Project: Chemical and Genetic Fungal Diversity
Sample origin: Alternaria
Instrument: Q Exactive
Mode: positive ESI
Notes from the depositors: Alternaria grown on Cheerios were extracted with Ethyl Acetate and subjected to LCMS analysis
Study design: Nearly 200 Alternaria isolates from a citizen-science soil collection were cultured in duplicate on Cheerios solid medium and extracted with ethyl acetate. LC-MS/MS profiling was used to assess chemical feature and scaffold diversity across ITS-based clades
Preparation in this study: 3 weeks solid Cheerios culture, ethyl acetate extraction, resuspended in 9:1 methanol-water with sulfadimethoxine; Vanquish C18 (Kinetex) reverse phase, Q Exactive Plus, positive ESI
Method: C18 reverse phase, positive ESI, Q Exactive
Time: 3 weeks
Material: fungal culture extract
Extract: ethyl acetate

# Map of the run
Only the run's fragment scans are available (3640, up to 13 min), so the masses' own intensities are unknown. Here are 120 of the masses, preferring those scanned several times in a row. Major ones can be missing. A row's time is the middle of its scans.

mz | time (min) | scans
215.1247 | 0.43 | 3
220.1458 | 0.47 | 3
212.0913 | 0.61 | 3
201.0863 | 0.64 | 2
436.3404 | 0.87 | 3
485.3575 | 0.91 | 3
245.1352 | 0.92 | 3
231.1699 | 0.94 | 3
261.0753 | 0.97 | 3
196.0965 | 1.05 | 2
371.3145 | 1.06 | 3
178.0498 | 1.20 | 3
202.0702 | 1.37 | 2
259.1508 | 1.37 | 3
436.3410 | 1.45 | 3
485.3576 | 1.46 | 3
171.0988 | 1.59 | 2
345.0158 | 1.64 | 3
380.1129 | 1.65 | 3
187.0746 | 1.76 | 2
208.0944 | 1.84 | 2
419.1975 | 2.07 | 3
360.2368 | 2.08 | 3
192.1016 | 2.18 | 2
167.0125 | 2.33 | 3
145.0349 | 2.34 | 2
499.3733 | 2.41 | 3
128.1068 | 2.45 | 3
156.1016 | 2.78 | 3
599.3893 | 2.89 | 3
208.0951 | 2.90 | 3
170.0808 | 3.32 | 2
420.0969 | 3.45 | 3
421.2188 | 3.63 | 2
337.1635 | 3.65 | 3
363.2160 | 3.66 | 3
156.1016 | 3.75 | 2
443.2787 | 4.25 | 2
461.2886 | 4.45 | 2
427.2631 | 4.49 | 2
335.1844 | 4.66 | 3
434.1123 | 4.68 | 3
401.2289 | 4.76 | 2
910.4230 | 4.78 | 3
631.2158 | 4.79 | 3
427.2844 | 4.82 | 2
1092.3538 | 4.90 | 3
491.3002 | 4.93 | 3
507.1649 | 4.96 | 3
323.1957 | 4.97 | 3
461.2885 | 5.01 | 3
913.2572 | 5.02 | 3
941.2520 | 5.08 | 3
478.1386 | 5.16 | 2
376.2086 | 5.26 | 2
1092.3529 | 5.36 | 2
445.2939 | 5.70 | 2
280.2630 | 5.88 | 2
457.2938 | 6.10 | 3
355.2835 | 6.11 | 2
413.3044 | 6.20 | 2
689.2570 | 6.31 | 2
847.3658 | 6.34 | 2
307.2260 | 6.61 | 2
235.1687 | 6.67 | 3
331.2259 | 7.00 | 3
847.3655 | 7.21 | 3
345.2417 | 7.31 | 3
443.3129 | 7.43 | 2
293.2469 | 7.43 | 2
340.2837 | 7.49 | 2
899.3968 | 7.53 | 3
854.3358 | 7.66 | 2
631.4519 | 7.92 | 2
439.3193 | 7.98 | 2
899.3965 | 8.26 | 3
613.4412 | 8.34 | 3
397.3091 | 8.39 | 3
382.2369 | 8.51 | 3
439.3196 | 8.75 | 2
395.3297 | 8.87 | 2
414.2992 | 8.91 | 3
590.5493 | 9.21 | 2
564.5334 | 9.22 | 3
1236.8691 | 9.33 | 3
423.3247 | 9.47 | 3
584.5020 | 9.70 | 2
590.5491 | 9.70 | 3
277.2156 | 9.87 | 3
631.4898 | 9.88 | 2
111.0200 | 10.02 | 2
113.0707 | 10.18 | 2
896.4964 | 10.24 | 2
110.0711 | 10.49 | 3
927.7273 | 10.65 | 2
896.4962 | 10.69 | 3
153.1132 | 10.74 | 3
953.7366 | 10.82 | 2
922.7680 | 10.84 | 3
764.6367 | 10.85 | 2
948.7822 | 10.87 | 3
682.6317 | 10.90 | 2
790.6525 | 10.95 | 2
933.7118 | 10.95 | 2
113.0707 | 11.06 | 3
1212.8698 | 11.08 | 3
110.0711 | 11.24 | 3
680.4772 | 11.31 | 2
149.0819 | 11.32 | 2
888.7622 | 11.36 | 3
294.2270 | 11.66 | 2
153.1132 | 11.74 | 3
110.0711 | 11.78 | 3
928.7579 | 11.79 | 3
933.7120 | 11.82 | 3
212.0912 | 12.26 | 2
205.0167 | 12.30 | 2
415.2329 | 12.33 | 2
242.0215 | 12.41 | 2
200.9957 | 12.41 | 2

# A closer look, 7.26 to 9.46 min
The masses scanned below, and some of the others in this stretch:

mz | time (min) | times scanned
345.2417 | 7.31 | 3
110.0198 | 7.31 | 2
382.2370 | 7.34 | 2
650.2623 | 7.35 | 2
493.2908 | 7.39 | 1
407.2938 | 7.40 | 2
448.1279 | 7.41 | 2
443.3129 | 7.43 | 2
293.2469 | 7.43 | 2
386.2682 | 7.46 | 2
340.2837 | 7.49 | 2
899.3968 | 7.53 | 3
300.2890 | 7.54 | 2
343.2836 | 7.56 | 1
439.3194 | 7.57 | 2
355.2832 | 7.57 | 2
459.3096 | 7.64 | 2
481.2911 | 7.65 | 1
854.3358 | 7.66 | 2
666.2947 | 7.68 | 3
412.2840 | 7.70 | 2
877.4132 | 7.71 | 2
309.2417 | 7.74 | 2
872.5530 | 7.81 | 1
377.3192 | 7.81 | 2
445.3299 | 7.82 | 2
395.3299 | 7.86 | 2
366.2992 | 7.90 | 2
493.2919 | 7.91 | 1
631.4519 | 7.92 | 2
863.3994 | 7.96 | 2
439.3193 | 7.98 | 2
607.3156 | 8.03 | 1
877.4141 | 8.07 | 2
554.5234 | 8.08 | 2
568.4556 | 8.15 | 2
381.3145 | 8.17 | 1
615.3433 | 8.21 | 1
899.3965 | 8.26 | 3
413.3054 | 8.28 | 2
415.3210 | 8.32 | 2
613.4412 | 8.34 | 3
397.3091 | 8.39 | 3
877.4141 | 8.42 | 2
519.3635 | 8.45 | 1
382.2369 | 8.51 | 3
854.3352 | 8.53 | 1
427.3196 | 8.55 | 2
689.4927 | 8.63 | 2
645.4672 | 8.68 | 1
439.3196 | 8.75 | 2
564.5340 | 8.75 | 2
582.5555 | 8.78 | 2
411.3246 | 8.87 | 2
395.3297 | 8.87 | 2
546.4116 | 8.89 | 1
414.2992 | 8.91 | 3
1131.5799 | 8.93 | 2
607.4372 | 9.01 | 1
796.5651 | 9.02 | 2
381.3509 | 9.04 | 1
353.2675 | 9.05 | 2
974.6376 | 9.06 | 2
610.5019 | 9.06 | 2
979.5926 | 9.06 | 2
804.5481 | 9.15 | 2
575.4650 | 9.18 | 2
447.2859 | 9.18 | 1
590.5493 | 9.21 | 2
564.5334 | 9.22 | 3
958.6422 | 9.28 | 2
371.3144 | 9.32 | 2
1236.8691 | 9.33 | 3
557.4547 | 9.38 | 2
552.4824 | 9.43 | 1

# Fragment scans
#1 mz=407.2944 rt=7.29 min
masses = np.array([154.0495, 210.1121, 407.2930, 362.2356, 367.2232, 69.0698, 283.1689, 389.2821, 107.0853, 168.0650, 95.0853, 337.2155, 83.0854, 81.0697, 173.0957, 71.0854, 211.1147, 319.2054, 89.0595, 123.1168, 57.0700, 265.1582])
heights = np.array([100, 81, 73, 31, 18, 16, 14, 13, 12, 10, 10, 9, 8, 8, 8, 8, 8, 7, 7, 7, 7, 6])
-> Best ion formula, uncertain: C28H39O2+. Another ion of the same compound would help confirm this. Some main peaks are unassigned, so the spectrum may be mixed.

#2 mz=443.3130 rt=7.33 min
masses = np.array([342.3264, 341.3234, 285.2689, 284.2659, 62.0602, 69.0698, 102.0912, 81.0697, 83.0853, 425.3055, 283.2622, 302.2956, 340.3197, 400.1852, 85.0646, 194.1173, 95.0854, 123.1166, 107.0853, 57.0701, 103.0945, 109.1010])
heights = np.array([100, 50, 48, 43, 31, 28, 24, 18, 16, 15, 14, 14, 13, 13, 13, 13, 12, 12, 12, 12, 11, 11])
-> Best ion formula, uncertain: C28H43O4+. A better scan would help confirm this.
Annotated peaks: 57.0701 C4H9+ | 69.0698 C5H9+ | 81.0697 C6H9+ | 83.0853 C6H11+ | 85.0646 C5H9O+ | 95.0854 C7H11+ | 107.0853 C8H11+ | 109.1010 C8H13+ | 123.1166 C9H15+ | 283.2622 C18H35O2+ | 302.2956 C22H38+• | 342.3264 C25H42+• | 425.3055 C28H41O3+ (H2O lost)

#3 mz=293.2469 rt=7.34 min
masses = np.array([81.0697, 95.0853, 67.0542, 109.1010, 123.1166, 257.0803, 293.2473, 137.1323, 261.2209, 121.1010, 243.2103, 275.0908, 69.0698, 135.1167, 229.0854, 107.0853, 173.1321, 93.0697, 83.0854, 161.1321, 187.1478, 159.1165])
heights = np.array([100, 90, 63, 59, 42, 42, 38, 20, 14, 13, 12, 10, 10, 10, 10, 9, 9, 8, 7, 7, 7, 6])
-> Tentatively the lipid FA 18:3 methyl ester (C19H32O2, [M+H]+).
Annotated peaks: 67.0542 C5H7+ | 69.0698 C5H9+ | 81.0697 C6H9+ | 83.0854 C6H11+ | 93.0697 C7H9+ | 95.0853 C7H11+ | 107.0853 C8H11+ | 109.1010 C8H13+ | 123.1166 C9H15+ | 135.1167 C10H15+ | 137.1323 C10H17+ | 159.1165 C12H15+ | 161.1321 C12H17+ | 243.2103 C18H27+ | 261.2209 C18H29O+ (CH4O lost) | 293.2473 precursor

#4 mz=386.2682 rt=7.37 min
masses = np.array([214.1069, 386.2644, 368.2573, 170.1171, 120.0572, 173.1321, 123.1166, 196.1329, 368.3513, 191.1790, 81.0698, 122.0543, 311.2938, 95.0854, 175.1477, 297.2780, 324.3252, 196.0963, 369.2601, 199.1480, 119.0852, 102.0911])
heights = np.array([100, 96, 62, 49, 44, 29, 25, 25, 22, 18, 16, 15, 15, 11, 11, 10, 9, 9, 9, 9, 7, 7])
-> Losses from the precursor: H2O to 368.2573. By mass alone: 173.1321 C13H17+, 170.1171 C9H16NO2+, 123.1166 C9H15+, 119.0852 C9H11+, 102.0911 C5H12NO+, 95.0854 C7H11+, 81.0698 C6H9+.

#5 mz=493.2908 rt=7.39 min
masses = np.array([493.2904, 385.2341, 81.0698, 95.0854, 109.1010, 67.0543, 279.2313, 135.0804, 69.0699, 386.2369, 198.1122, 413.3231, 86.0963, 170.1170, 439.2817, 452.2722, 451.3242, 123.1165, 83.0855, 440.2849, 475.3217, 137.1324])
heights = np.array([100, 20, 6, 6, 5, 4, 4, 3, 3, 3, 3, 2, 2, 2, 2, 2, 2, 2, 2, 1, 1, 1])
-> By mass alone: 170.1170 C9H16NO2+, 137.1324 C10H17+, 135.0804 C9H11O+, 123.1165 C9H15+, 109.1010 C8H13+, 95.0854 C7H11+, 86.0963 C5H12N+, 83.0855 C6H11+, 81.0698 C6H9+, 69.0699 C5H9+, 67.0543 C5H7+.

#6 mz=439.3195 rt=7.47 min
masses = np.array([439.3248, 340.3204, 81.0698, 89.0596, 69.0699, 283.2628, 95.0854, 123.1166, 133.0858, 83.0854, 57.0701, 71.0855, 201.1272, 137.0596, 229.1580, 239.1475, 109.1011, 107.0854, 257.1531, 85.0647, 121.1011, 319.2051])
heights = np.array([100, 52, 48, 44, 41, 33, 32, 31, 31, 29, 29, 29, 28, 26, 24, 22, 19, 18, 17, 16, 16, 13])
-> By mass alone: 137.0596 C8H9O2+, 133.0858 C6H13O3+, 123.1166 C9H15+, 109.1011 C8H13+, 107.0854 C8H11+, 95.0854 C7H11+, 89.0596 C4H9O2+, 85.0647 C5H9O+, 83.0854 C6H11+, 81.0698 C6H9+, 71.0855 C5H11+, 69.0699 C5H9+, 57.0701 C4H9+. Commonly read as 133.0858 (polyethylene glycol unit), 89.0596 (polyethylene glycol unit), though other structures fit.

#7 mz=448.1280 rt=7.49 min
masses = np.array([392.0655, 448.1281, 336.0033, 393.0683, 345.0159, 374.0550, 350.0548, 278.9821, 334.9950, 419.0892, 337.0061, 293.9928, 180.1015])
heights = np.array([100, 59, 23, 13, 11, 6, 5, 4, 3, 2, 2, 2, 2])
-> Reads as metal adduct ion.

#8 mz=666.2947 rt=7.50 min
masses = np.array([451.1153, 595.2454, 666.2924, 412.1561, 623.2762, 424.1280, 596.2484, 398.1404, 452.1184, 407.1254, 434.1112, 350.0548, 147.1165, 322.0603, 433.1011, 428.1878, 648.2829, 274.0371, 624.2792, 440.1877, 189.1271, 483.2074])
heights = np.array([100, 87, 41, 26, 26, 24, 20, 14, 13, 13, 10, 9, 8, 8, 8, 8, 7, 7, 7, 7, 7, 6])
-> By mass alone: 147.1165 C11H15+.

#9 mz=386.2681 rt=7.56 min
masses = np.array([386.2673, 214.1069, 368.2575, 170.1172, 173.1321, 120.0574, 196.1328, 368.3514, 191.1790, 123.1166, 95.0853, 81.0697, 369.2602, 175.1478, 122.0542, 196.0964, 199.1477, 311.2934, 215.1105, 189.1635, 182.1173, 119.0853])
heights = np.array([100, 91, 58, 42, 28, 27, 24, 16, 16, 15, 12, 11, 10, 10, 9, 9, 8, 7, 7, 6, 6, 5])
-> C24H36NO3+; most likely C24H35NO3 as [M+H]+. No structure assigned.
Annotated peaks: 81.0697 C6H9+ | 95.0853 C7H11+ | 119.0853 C9H11+ | 120.0574 C8H8O+• | 123.1166 C9H15+ | 170.1172 C9H16NO2+ | 173.1321 C13H17+ | 175.1478 C13H19+ | 182.1173 C10H16NO2+ | 189.1635 C14H21+ | 191.1790 C14H23+ | 196.0964 C10H14NO3+ | 196.1328 C11H18NO2+ | 199.1477 C15H19+ | 368.2575 C24H34NO2+ (H2O lost) | 386.2673 precursor

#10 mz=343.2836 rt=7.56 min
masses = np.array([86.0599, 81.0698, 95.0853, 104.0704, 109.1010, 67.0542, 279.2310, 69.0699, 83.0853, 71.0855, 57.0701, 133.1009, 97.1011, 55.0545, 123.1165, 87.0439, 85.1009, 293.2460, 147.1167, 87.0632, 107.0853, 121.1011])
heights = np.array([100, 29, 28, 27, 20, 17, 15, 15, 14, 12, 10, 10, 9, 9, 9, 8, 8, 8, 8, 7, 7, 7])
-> C20H39O4+; most likely C20H38O4 as [M+H]+. No structure assigned.
Annotated peaks: 55.0545 C4H7+ | 57.0701 C4H9+ | 67.0542 C5H7+ | 69.0699 C5H9+ | 71.0855 C5H11+ | 81.0698 C6H9+ | 83.0853 C6H11+ | 85.1009 C6H13+ | 87.0439 C4H7O2+ | 95.0853 C7H11+ | 97.1011 C7H13+ | 107.0853 C8H11+ | 109.1010 C8H13+ | 123.1165 C9H15+ | 133.1009 C10H13+ | 147.1167 C11H15+ | 279.2310 C18H31O2+ | 293.2460 C19H33O2+

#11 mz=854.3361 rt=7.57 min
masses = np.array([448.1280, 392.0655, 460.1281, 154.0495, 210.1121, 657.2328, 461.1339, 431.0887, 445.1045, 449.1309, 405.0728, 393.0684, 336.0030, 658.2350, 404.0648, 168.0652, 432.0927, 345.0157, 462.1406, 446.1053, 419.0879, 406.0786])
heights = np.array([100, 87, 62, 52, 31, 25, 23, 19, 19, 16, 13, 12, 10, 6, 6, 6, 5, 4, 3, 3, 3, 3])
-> By mass alone: 168.0652 C8H10NO3+, 154.0495 C7H8NO3+.

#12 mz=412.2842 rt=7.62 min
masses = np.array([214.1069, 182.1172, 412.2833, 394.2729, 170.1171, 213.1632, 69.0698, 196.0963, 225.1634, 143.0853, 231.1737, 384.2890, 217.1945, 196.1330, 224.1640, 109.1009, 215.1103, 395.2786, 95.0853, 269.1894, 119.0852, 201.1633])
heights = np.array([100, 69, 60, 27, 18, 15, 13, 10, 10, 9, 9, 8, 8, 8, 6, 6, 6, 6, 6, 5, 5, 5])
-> Ion formula C26H38NO3+; adduct and structure open. Class: Prenol lipids.
Annotated peaks: 69.0698 C5H9+ | 95.0853 C7H11+ | 109.1009 C8H13+ | 119.0852 C9H11+ | 143.0853 C11H11+ | 170.1171 C9H16NO2+ | 182.1172 C10H16NO2+ | 196.0963 C10H14NO3+ | 196.1330 C11H18NO2+ | 201.1633 C15H21+ | 213.1632 C16H21+ | 217.1945 C16H25+ | 224.1640 C13H22NO2+ | 225.1634 C17H21+ | 231.1737 C16H23O+ | 269.1894 C19H25O+ | 384.2890 C25H38NO2+ (CO lost) | 394.2729 C26H36NO2+ (H2O lost) | 412.2833 precursor

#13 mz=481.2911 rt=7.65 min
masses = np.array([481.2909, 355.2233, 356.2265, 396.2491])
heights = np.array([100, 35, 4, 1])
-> C28H42NaO5+; most likely C28H42O5 as [M+Na]+. No structure assigned.
Annotated peaks: 355.2233 C21H32NaO3+ | 481.2909 precursor

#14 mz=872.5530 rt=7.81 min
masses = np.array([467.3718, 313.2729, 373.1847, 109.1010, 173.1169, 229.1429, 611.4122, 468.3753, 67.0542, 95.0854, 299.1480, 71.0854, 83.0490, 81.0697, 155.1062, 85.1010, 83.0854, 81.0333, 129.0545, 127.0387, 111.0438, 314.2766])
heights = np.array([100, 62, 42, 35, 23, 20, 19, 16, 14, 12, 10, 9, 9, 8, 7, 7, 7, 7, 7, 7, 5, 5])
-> By mass alone: 173.1169 C9H17O3+, 155.1062 C9H15O2+, 129.0545 C6H9O3+, 127.0387 C6H7O3+, 111.0438 C6H7O2+, 109.1010 C8H13+, 95.0854 C7H11+, 85.1010 C6H13+, 83.0854 C6H11+, 83.0490 C5H7O+, 81.0697 C6H9+, 81.0333 C5H5O+, 71.0854 C5H11+, 67.0542 C5H7+.

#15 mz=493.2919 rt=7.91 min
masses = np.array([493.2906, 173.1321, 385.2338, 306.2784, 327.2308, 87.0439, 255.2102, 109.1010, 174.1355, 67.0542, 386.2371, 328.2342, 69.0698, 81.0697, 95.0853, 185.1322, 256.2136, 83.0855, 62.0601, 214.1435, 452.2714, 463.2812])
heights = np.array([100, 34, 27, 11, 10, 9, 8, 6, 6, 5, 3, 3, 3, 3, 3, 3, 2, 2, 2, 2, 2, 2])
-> By mass alone: 173.1321 C13H17+, 109.1010 C8H13+, 95.0853 C7H11+, 87.0439 C4H7O2+, 83.0855 C6H11+, 81.0697 C6H9+, 69.0698 C5H9+, 67.0542 C5H7+, 62.0601 C2H8NO+.

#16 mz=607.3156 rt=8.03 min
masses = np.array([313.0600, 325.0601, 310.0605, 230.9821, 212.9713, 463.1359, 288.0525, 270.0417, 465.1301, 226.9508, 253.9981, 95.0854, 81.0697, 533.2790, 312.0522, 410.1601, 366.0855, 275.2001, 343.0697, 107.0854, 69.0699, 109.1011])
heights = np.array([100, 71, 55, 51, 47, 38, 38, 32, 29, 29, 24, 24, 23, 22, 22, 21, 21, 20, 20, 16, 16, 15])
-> By mass alone: 109.1011 C8H13+, 107.0854 C8H11+, 95.0854 C7H11+, 81.0697 C6H9+, 69.0699 C5H9+. Formula candidates: C29H53O9P2+ 0.25.

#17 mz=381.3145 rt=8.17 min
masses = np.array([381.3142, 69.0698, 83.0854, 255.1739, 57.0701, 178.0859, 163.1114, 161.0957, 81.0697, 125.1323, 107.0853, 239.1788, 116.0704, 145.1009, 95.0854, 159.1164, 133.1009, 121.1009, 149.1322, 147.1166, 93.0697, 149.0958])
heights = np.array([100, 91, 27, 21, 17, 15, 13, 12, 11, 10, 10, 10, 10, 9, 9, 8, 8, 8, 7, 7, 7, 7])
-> Best ion formula, uncertain: C27H41O+.
Annotated peaks: 57.0701 C4H9+ | 69.0698 C5H9+ | 81.0697 C6H9+ | 83.0854 C6H11+ | 93.0697 C7H9+ | 95.0854 C7H11+ | 107.0853 C8H11+ | 125.1323 C9H17+ | 133.1009 C10H13+ | 145.1009 C11H13+ | 147.1166 C11H15+ | 149.0958 C10H13O+ | 149.1322 C11H17+ | 159.1164 C12H15+ | 161.0957 C11H13O+ | 163.1114 C11H15O+ | 239.1788 C18H23+ | 255.1739 C18H23O+ | 381.3142 precursor

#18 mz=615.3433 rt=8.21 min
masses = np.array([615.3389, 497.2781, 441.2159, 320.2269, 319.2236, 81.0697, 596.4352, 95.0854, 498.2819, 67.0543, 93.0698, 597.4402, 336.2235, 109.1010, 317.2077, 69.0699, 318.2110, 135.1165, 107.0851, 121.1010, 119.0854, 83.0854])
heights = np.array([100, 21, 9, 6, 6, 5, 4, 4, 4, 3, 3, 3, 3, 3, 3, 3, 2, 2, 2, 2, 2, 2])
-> By mass alone: 135.1165 C10H15+, 119.0854 C9H11+, 109.1010 C8H13+, 107.0851 C8H11+, 95.0854 C7H11+, 93.0698 C7H9+, 83.0854 C6H11+, 81.0697 C6H9+, 69.0699 C5H9+, 67.0543 C5H7+.

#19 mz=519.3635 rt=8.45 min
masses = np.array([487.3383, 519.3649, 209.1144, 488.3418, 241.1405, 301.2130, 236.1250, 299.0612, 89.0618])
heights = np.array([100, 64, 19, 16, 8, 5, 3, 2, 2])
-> C29H52NaO6+; most likely C29H52O6 as [M+Na]+. No structure assigned.
Annotated peaks: 209.1144 C10H18NaO3+ | 241.1405 C11H22NaO4+ | 301.2130 C18H30NaO2+ | 487.3383 C28H48NaO5+ (CH4O lost) | 519.3649 precursor

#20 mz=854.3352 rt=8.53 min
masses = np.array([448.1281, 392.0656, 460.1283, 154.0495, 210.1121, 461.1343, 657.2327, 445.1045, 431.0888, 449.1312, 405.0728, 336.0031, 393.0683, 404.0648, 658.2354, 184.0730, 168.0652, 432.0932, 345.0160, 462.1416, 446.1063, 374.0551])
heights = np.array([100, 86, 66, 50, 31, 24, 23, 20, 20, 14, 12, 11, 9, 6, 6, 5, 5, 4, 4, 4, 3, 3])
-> By mass alone: 168.0652 C8H10NO3+, 154.0495 C7H8NO3+.

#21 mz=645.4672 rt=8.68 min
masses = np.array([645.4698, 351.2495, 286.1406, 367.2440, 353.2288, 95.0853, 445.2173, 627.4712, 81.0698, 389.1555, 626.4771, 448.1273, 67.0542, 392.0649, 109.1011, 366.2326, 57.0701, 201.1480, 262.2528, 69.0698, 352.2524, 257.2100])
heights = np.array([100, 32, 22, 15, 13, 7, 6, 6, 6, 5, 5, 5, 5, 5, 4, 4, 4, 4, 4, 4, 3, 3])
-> Best ion formula, uncertain: C37H66NaO7+. A better scan would help confirm this.
Annotated peaks: 57.0701 C4H9+ | 67.0542 C5H7+ | 69.0698 C5H9+ | 81.0698 C6H9+ | 95.0853 C7H11+ | 109.1011 C8H13+ | 201.1480 C11H21O3+ | 257.2100 C15H29O3+ | 286.1406 C14H22O6+• | 351.2495 C19H36NaO4+ | 353.2288 C18H34NaO5+ | 367.2440 C19H36NaO5+ | 645.4698 precursor

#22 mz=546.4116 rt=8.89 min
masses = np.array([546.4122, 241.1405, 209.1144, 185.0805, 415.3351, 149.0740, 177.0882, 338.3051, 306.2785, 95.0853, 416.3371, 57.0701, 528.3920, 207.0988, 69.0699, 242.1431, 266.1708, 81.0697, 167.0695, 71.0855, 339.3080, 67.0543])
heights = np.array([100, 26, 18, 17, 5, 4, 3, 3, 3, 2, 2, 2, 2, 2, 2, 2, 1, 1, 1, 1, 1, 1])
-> Best ion formula, uncertain: C31H57NNaO5+. Another ion of the same compound would help confirm this.
Annotated peaks: 57.0701 C4H9+ | 67.0543 C5H7+ | 69.0699 C5H9+ | 71.0855 C5H11+ | 81.0697 C6H9+ | 95.0853 C7H11+ | 167.0695 C9H11O3+ | 177.0882 C9H14NaO2+ | 185.0805 C9H13O4+ | 207.0988 C10H16NaO3+ | 209.1144 C10H18NaO3+ | 241.1405 C11H22NaO4+ | 306.2785 C20H36NO+ | 338.3051 C21H40NO2+ | 546.4122 precursor

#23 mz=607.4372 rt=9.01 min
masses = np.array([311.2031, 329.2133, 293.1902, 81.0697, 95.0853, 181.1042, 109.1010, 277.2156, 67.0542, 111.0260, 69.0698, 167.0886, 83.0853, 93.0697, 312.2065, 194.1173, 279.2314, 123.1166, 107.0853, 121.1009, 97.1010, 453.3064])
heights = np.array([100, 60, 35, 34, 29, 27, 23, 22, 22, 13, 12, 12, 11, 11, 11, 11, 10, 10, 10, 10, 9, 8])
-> By mass alone: 123.1166 C9H15+, 109.1010 C8H13+, 107.0853 C8H11+, 97.1010 C7H13+, 95.0853 C7H11+, 93.0697 C7H9+, 83.0853 C6H11+, 81.0697 C6H9+, 69.0698 C5H9+, 67.0542 C5H7+. Formula candidates: C36H63O5S+ 0.13.

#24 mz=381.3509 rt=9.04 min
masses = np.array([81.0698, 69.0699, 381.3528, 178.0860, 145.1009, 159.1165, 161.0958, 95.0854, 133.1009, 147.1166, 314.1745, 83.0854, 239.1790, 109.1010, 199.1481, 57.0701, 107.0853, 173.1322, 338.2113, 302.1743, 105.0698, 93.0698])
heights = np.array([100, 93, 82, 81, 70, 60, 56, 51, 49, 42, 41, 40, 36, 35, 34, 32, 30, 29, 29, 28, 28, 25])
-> C28H45+; most likely C28H48O2 as [M+H-2H2O]+. No structure assigned. Class: Steroids and steroid derivatives.
Annotated peaks: 57.0701 C4H9+ | 69.0699 C5H9+ | 81.0698 C6H9+ | 83.0854 C6H11+ | 93.0698 C7H9+ | 95.0854 C7H11+ | 105.0698 C8H9+ | 107.0853 C8H11+ | 109.1010 C8H13+ | 133.1009 C10H13+ | 145.1009 C11H13+ | 147.1166 C11H15+ | 159.1165 C12H15+ | 173.1322 C13H17+ | 199.1481 C15H19+ | 239.1790 C18H23+ | 381.3528 precursor

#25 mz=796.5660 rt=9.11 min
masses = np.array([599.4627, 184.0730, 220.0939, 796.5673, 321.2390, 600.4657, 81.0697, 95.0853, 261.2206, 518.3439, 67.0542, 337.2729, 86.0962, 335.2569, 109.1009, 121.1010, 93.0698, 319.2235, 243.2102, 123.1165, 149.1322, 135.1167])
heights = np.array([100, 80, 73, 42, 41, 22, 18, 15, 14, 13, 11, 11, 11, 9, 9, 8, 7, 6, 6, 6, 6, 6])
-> By mass alone: 149.1322 C11H17+, 135.1167 C10H15+, 123.1165 C9H15+, 109.1009 C8H13+, 95.0853 C7H11+, 93.0698 C7H9+, 86.0962 C5H12N+, 81.0697 C6H9+, 67.0542 C5H7+.

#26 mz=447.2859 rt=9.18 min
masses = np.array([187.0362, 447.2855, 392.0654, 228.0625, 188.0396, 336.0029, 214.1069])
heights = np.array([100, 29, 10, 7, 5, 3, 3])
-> C28H40NaO3+; most likely C28H40O3 as [M+Na]+. No structure assigned. A better scan would help confirm this.
Annotated peaks: 187.0362 C9H8NaO3+ | 447.2855 precursor

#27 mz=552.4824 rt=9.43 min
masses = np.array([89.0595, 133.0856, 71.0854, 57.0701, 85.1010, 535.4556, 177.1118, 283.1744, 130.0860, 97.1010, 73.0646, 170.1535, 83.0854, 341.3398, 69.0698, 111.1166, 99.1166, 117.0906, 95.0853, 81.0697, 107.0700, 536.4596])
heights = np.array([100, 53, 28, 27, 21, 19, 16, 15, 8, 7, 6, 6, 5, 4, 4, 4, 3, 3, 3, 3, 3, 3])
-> Tentatively CCCCCCCCCCCCCCCCCCOCCOCCOCCOCCOCCOCCO or a related isomer (C30H62O7, [M+NH4]+). Class: Organooxygen compounds.
Annotated peaks: 57.0701 C4H9+ | 71.0854 C5H11+ | 73.0646 C4H9O+ | 83.0854 C6H11+ | 85.1010 C6H13+ | 97.1010 C7H13+ | 170.1535 C10H20NO+ | 283.1744 C12H27O7+ | 535.4556 C30H63O7+ (NH3 lost)

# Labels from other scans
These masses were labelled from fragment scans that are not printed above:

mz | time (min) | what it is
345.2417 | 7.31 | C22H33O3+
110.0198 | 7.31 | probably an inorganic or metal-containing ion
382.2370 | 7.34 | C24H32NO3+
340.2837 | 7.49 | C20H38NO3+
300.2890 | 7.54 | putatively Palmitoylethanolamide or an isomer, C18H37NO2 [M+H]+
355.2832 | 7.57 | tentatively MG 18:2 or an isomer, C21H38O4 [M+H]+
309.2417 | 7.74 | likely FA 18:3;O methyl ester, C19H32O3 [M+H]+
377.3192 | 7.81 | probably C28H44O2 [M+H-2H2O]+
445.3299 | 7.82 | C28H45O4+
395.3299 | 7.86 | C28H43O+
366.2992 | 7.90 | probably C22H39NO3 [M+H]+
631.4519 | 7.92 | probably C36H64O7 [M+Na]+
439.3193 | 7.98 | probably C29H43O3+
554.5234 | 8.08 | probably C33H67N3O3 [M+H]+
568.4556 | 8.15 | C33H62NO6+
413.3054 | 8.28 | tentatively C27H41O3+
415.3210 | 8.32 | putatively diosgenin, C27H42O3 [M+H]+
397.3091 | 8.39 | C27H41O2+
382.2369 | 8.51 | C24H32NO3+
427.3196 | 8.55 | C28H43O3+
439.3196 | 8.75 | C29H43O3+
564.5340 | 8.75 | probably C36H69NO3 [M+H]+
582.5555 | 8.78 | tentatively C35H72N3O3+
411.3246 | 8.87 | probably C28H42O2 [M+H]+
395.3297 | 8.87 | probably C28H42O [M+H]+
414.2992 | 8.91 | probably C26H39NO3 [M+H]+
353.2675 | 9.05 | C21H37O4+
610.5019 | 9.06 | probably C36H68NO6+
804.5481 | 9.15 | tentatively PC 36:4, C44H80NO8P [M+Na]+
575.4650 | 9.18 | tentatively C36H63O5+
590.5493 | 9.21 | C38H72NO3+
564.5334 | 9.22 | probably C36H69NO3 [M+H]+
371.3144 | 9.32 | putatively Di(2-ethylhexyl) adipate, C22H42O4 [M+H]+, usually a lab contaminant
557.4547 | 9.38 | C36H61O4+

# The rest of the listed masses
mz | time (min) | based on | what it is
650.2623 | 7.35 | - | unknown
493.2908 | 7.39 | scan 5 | unknown
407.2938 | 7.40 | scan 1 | tentatively C28H39O2+ (the spectrum may be mixed)
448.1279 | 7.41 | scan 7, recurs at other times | probably a metal adduct ion (perhaps background, or a peak's tail)
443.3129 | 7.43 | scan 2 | tentatively C28H43O4+
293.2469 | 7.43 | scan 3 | tentatively FA 18:3 methyl ester, C19H32O2 [M+H]+
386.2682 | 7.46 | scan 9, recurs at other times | probably C24H35NO3 [M+H]+ (perhaps background, or a peak's tail)
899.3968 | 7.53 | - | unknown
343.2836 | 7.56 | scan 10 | probably C20H38O4 [M+H]+
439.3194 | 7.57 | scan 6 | unknown
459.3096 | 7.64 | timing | probably [M+H]+ of the molecule that gives 481.2911 (C28H42O5)
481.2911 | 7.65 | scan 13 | probably C28H42O5 [M+Na]+
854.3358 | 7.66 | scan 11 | unknown
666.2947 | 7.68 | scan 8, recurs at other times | unknown (perhaps background, or a peak's tail)
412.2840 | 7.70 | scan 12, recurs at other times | C26H38NO3+ (perhaps background, or a peak's tail)
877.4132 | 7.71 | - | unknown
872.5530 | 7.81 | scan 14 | unknown
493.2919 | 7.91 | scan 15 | unknown
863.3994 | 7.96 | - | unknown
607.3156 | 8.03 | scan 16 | unknown
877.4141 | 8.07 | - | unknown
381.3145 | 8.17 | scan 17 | tentatively C27H41O+
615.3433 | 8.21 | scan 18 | unknown
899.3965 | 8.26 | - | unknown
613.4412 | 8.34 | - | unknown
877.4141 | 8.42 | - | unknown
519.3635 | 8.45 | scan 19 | probably C29H52O6 [M+Na]+
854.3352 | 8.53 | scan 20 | unknown
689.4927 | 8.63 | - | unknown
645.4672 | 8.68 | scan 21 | tentatively C37H66NaO7+
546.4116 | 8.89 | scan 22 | tentatively C31H57NNaO5+
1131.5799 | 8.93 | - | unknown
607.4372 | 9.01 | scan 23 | unknown
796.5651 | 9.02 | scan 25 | unknown
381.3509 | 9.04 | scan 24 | probably C28H48O2 [M+H-2H2O]+
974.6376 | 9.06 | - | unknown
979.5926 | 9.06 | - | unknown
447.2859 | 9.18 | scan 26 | probably C28H40O3 [M+Na]+
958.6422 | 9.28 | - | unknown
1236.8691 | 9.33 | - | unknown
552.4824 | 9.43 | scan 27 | tentatively CCCCCCCCCCCCCCCCCCOCCOCCOCCOCCOCCOCCO or an isomer, C30H62O7 [M+NH4]+, usually a lab contaminant

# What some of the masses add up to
- At 7.65 min, 2 masses probably come from one molecule, C28H42O5: 481.2911 [M+Na]+ and 459.3096 [M+H]+.